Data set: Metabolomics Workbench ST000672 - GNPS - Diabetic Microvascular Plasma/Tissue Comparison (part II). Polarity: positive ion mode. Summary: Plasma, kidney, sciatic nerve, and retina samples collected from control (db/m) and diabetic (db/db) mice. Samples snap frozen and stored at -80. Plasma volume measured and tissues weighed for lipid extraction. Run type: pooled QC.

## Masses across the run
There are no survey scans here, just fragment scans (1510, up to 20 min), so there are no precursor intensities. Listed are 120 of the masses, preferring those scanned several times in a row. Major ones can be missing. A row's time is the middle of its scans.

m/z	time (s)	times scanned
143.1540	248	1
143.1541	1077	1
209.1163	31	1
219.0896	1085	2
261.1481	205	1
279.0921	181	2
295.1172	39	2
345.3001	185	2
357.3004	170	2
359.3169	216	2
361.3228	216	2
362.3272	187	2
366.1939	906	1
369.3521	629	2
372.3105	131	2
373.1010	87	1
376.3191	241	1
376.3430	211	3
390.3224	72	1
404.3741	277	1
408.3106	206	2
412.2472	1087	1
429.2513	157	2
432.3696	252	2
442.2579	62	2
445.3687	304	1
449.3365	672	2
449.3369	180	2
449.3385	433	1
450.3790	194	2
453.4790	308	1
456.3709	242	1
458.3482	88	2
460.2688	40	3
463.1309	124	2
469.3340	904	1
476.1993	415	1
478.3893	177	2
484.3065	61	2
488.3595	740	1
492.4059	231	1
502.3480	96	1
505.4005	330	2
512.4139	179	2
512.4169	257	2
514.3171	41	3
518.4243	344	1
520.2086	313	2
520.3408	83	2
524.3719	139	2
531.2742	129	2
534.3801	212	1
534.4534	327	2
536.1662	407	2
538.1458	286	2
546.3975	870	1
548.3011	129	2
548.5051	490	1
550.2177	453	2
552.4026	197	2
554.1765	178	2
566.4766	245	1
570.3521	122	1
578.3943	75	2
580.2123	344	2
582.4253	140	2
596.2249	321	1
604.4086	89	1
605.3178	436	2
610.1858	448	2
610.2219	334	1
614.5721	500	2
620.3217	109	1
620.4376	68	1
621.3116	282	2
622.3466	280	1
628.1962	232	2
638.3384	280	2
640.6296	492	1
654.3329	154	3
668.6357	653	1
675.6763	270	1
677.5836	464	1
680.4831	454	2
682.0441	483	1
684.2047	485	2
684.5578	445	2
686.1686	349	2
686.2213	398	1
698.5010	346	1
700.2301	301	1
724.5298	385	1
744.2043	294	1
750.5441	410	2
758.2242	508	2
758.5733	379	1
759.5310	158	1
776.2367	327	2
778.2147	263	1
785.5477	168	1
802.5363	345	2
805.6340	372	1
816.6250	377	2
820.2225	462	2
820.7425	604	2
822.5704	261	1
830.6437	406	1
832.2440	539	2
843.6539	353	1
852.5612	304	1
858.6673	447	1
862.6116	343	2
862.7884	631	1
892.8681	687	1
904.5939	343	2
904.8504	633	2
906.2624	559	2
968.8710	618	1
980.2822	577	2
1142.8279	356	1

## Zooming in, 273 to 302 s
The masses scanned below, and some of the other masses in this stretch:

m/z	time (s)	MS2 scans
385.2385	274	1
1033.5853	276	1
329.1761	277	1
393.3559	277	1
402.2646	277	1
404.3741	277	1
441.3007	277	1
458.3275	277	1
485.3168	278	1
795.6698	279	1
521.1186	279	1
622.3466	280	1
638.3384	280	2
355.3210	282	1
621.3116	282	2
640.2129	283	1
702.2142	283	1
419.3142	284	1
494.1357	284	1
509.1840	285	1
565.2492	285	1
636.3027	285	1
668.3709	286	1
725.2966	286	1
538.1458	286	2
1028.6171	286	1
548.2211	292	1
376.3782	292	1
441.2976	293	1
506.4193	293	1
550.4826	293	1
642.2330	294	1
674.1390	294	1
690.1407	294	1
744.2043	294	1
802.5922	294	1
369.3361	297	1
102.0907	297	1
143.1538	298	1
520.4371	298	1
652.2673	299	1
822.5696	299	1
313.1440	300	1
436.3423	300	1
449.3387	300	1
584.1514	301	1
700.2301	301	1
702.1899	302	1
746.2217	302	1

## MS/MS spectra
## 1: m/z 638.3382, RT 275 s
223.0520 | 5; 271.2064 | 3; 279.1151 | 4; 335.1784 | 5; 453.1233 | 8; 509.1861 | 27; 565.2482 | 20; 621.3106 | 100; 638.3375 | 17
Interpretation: Best ion formula, uncertain: C33H54NO7P2+. Confidence 0.59.
Fragment ions:
- 453.1233: C21H27O7P2+
- 509.1861: C25H35O7P2+
- 565.2482: C29H43O7P2+ loss of C4H11N
- 621.3106: C33H51O7P2+ loss of NH3
- 638.3375: C33H54NO7P2+ precursor
Ranked candidates for C33H50O7P2 [M+NH4]+:
- CC(C)(C)c1ccc(OP2OCC3(CO2)COP(=O)(Oc2ccc(C(C)(C)C)cc2C(C)(C)C)OC3)c(C(C)(C)C)c1 (39%)
- none of these (61%)

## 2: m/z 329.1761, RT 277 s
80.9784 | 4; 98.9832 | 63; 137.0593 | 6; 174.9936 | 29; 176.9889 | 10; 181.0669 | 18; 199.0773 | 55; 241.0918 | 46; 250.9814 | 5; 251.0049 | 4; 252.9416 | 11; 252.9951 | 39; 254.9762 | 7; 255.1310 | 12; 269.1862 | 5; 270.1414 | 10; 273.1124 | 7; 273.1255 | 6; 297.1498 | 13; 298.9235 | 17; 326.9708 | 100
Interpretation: Best ion formula, uncertain: C20H25O4+.

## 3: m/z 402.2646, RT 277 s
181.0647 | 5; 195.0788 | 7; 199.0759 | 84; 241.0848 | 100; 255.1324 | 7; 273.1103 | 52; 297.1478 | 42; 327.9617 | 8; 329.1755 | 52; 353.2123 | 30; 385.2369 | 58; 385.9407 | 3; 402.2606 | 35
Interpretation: C24H36NO4+; most likely C24H32O4 as [M+NH4]+. No structure assigned. Confidence 0.93. Class: Benzene and substituted derivatives.
Fragment ions:
- 181.0647: C13H9O+
- 199.0759: C13H11O2+
- 329.1755: C20H25O4+ loss of C4H11N
- 353.2123: C23H29O3+
- 385.2369: C24H33O4+ loss of NH3

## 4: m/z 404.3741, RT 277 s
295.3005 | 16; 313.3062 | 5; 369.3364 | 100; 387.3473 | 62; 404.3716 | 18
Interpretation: A weak lead: MG 20:0, C23H46O4, [M+NH4]+. Confidence 0.52.
Fragment ions:
- 295.3005: C20H39O+
- 369.3364: C23H45O3+ loss of H2O + NH3
- 387.3473: C23H47O4+ loss of NH3
- 404.3716: C23H50NO4+ precursor

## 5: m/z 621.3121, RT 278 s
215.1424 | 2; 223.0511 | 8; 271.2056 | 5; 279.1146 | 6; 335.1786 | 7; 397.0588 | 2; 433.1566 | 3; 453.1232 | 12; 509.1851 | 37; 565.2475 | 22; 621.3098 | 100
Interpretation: C33H51O7P2+; most likely C33H50O7P2 as [M+H]+. No structure assigned. Confidence 0.94. Class: Benzene and substituted derivatives.
Fragment ions:
- 223.0511: C4H17O6P2+
- 271.2056: C19H27O+
- 433.1566: C19H31O7P2+
- 453.1232: C21H27O7P2+
- 509.1851: C25H35O7P2+
- 565.2475: C29H43O7P2+ loss of C4H8
- 621.3098: C33H51O7P2+ precursor

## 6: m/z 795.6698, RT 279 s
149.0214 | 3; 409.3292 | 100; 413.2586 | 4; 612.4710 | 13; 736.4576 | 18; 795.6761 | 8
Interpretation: Elutes with scan 4, and together they fit one molecule, C23H46O4, as [M+NH4]+ there and [2M+Na]+ here. That would make the ion C46H92NaO8+.
Fragment ions:
- 409.3292: C23H46NaO4+
- 795.6761: C46H92NaO8+ precursor

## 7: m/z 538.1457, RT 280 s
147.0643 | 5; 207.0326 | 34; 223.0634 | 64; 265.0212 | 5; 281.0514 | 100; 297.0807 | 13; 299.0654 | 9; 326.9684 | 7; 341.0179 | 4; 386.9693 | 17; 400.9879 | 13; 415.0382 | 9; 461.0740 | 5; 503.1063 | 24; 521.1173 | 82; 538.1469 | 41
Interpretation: Reads as siloxane background ion. Confidence 0.95.

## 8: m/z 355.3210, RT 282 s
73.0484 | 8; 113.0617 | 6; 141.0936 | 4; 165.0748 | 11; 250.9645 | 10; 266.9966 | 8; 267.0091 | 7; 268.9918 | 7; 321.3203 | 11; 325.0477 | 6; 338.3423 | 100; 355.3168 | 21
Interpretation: Best ion formula, uncertain: C22H43O3+. This ion alone may not settle the call.

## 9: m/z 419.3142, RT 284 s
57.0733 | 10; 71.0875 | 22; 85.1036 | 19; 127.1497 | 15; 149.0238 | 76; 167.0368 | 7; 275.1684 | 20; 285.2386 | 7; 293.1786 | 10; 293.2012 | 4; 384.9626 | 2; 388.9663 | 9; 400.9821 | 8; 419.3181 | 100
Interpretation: Best ion formula, uncertain: C26H43O4+. This ion alone may not settle the call.

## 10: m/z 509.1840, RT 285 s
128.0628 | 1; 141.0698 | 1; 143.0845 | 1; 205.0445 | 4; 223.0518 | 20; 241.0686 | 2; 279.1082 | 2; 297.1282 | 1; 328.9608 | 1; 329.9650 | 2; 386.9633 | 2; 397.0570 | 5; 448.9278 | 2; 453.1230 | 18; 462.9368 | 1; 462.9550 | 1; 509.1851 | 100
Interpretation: Reads as metal adduct ion. Confidence 0.66.

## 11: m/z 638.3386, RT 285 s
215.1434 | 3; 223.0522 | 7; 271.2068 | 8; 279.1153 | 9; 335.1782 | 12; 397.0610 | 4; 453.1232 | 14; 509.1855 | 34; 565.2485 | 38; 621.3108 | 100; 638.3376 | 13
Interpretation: Appears at about the same time as scan 5, and together they fit one molecule, C33H50O7P2, as [M+H]+ there and [M+NH4]+ here. So this ion is probably C33H54NO7P2+.
Fragment ions:
- 223.0522: C11H12O3P+
- 271.2068: C19H27O+
- 453.1232: C21H27O7P2+
- 509.1855: C25H35O7P2+
- 565.2485: C29H43O7P2+ loss of C4H11N
- 621.3108: C33H51O7P2+ loss of NH3
- 638.3376: C33H54NO7P2+ precursor
Ranked candidates for C33H50O7P2 [M+NH4]+:
- CC(C)(C)c1ccc(OP2OCC3(CO2)COP(=O)(Oc2ccc(C(C)(C)C)cc2C(C)(C)C)OC3)c(C(C)(C)C)c1 (39%)
- none of these (61%)

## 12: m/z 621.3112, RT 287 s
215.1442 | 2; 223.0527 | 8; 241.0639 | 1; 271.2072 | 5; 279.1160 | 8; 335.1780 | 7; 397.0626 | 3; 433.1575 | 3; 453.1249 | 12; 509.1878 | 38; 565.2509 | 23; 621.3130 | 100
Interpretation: C33H51O7P2+; most likely C33H50O7P2 as [M+H]+. No structure assigned. Confidence 0.94. Class: Benzene and substituted derivatives.
Fragment ions:
- 215.1442: C15H19O+
- 223.0527: C11H12O3P+
- 271.2072: C19H27O+
- 279.1160: C15H20O3P+
- 397.0626: C17H19O7P2+
- 433.1575: C19H31O7P2+
- 453.1249: C21H27O7P2+
- 509.1878: C25H35O7P2+
- 565.2509: C29H43O7P2+ loss of C4H8
- 621.3130: C33H51O7P2+ precursor

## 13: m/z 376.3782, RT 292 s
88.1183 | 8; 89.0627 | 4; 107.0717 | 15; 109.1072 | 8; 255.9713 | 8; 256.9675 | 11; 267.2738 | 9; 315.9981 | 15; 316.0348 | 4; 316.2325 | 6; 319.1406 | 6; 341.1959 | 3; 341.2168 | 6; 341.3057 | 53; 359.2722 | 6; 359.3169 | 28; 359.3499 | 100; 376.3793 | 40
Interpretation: Best ion formula, uncertain: C22H50NO3+. This scan alone may not settle the call.

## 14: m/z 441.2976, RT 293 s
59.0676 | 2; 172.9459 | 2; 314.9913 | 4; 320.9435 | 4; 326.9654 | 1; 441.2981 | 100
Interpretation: The ion is C26H42NaO4+. This ion alone may not settle the call.

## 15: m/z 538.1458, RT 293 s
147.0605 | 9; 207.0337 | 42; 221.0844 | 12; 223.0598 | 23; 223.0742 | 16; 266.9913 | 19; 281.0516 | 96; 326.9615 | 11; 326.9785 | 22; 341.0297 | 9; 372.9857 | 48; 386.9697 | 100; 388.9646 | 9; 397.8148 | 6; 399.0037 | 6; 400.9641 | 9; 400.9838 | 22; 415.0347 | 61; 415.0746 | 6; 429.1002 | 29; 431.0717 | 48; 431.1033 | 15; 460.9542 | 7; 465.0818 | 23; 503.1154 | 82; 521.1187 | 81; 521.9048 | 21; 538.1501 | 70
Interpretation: Reads as siloxane background ion. This scan alone may not settle the call. Confidence 0.93.

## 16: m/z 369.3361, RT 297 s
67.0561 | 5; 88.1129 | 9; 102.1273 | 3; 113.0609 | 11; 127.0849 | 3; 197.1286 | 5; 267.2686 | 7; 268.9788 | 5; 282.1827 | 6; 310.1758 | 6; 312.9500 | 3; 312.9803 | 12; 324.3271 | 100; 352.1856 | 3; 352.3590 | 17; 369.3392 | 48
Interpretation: Low-mass fragments fit 113.0609 C6H9O2+, 88.1129 C5H14N+.

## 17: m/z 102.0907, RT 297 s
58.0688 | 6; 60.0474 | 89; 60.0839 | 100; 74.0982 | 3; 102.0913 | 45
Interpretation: Best ion formula, uncertain: C5H12NO+.

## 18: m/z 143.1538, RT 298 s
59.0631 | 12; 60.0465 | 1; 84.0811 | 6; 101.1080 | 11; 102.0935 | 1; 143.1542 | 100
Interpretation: C8H19N2+; most likely C8H18N2 as [M+H]+. No structure assigned. Confidence 0.87. Class: Organonitrogen compounds.
Fragment ions:
- 84.0811: C5H10N+ loss of C3H9N
- 101.1080: C5H13N2+ loss of C3H6
- 143.1542: C8H19N2+ precursor
Ranked candidates for C8H18N2 [M+H]+:
- N,N'-di(propan-2-yl)ethene-1,2-diamine, CC(C)NC=CNC(C)C (6%)
- N,N'-di(propan-2-yl)ethanimidamide, CC(=NC(C)C)NC(C)C (6%)
- none of these (88%)

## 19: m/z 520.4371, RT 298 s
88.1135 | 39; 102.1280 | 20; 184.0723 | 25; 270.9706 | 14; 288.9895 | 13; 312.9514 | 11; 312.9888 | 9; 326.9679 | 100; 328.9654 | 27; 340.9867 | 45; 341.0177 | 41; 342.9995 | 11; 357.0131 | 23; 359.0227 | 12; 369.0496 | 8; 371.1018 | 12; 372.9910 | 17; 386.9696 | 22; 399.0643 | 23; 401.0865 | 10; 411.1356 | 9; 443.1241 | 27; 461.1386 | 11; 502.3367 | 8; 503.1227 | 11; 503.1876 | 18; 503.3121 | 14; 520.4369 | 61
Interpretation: Low-mass fragments fit 102.1280 C6H16N+, 88.1135 C5H14N+.

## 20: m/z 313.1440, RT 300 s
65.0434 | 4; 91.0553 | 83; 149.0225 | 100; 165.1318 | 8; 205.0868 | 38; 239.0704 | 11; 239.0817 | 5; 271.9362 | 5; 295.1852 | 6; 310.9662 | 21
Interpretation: The ion is C19H21O4+. Confidence 0.96. Class: Benzene and substituted derivatives. This scan alone may not settle the call.
Fragment ions:
- 91.0553: C7H7+
- 205.0868: C12H13O3+
- 239.0704: C15H11O3+ loss of C4H10O

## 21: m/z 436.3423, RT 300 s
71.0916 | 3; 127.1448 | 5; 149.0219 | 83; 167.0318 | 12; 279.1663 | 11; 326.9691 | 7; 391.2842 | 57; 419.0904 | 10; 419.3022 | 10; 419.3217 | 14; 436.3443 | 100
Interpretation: Best ion formula, uncertain: C26H46NO4+. The call may need more than this one scan.

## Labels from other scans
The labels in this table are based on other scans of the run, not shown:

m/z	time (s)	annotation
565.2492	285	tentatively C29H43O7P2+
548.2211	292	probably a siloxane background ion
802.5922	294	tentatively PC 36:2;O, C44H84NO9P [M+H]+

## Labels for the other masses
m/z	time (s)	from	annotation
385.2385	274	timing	probably [M+H]+ of the molecule that gives 402.2646 (C24H32O4)
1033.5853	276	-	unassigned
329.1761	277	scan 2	tentatively C20H25O4+
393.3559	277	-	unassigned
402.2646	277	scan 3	probably C24H32O4 [M+NH4]+
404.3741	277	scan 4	tentatively MG 20:0, C23H46O4 [M+NH4]+
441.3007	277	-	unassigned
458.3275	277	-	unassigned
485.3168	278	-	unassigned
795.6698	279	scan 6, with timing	probably [2M+Na]+ of the molecule that gives 404.3741 (tentatively MG 20:0)
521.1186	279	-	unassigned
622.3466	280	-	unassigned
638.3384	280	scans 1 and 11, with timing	probably [M+NH4]+ of the molecule that gives 621.3116 (C33H50O7P2)
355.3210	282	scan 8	tentatively C22H43O3+
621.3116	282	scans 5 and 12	probably C33H50O7P2 [M+H]+
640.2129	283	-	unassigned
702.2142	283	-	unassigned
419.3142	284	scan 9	tentatively C26H43O4+
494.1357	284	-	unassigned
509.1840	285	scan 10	probably a metal adduct ion
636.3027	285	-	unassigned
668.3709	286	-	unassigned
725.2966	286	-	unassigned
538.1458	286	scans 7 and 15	probably a siloxane background ion
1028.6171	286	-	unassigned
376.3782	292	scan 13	tentatively C22H50NO3+
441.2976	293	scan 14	probably C26H42NaO4+
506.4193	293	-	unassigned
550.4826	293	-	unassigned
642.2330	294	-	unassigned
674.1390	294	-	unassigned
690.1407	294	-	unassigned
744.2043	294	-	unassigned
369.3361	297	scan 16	unassigned
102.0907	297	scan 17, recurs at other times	tentatively C5H12NO+ (perhaps background, or a peak's tail)
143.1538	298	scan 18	probably C8H18N2 [M+H]+
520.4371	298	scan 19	unassigned
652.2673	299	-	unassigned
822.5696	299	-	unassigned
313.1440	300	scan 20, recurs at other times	probably C19H21O4+ (perhaps background, or a peak's tail)
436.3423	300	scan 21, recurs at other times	tentatively C26H46NO4+ (perhaps background, or a peak's tail)
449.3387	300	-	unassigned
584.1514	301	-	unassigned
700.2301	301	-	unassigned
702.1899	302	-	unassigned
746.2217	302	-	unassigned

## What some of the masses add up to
- At 277 s, 2 masses probably come from one molecule, C24H32O4: 402.2646 [M+NH4]+ and 385.2385 [M+H]+.
- At 277 s, 2 masses probably come from one molecule, tentatively MG 20:0 (C23H46O4): 404.3741 [M+NH4]+ and 795.6698 [2M+Na]+.
- At 282 s, 2 masses probably come from one molecule, C33H50O7P2: 621.3116 [M+H]+ and 638.3384 [M+NH4]+.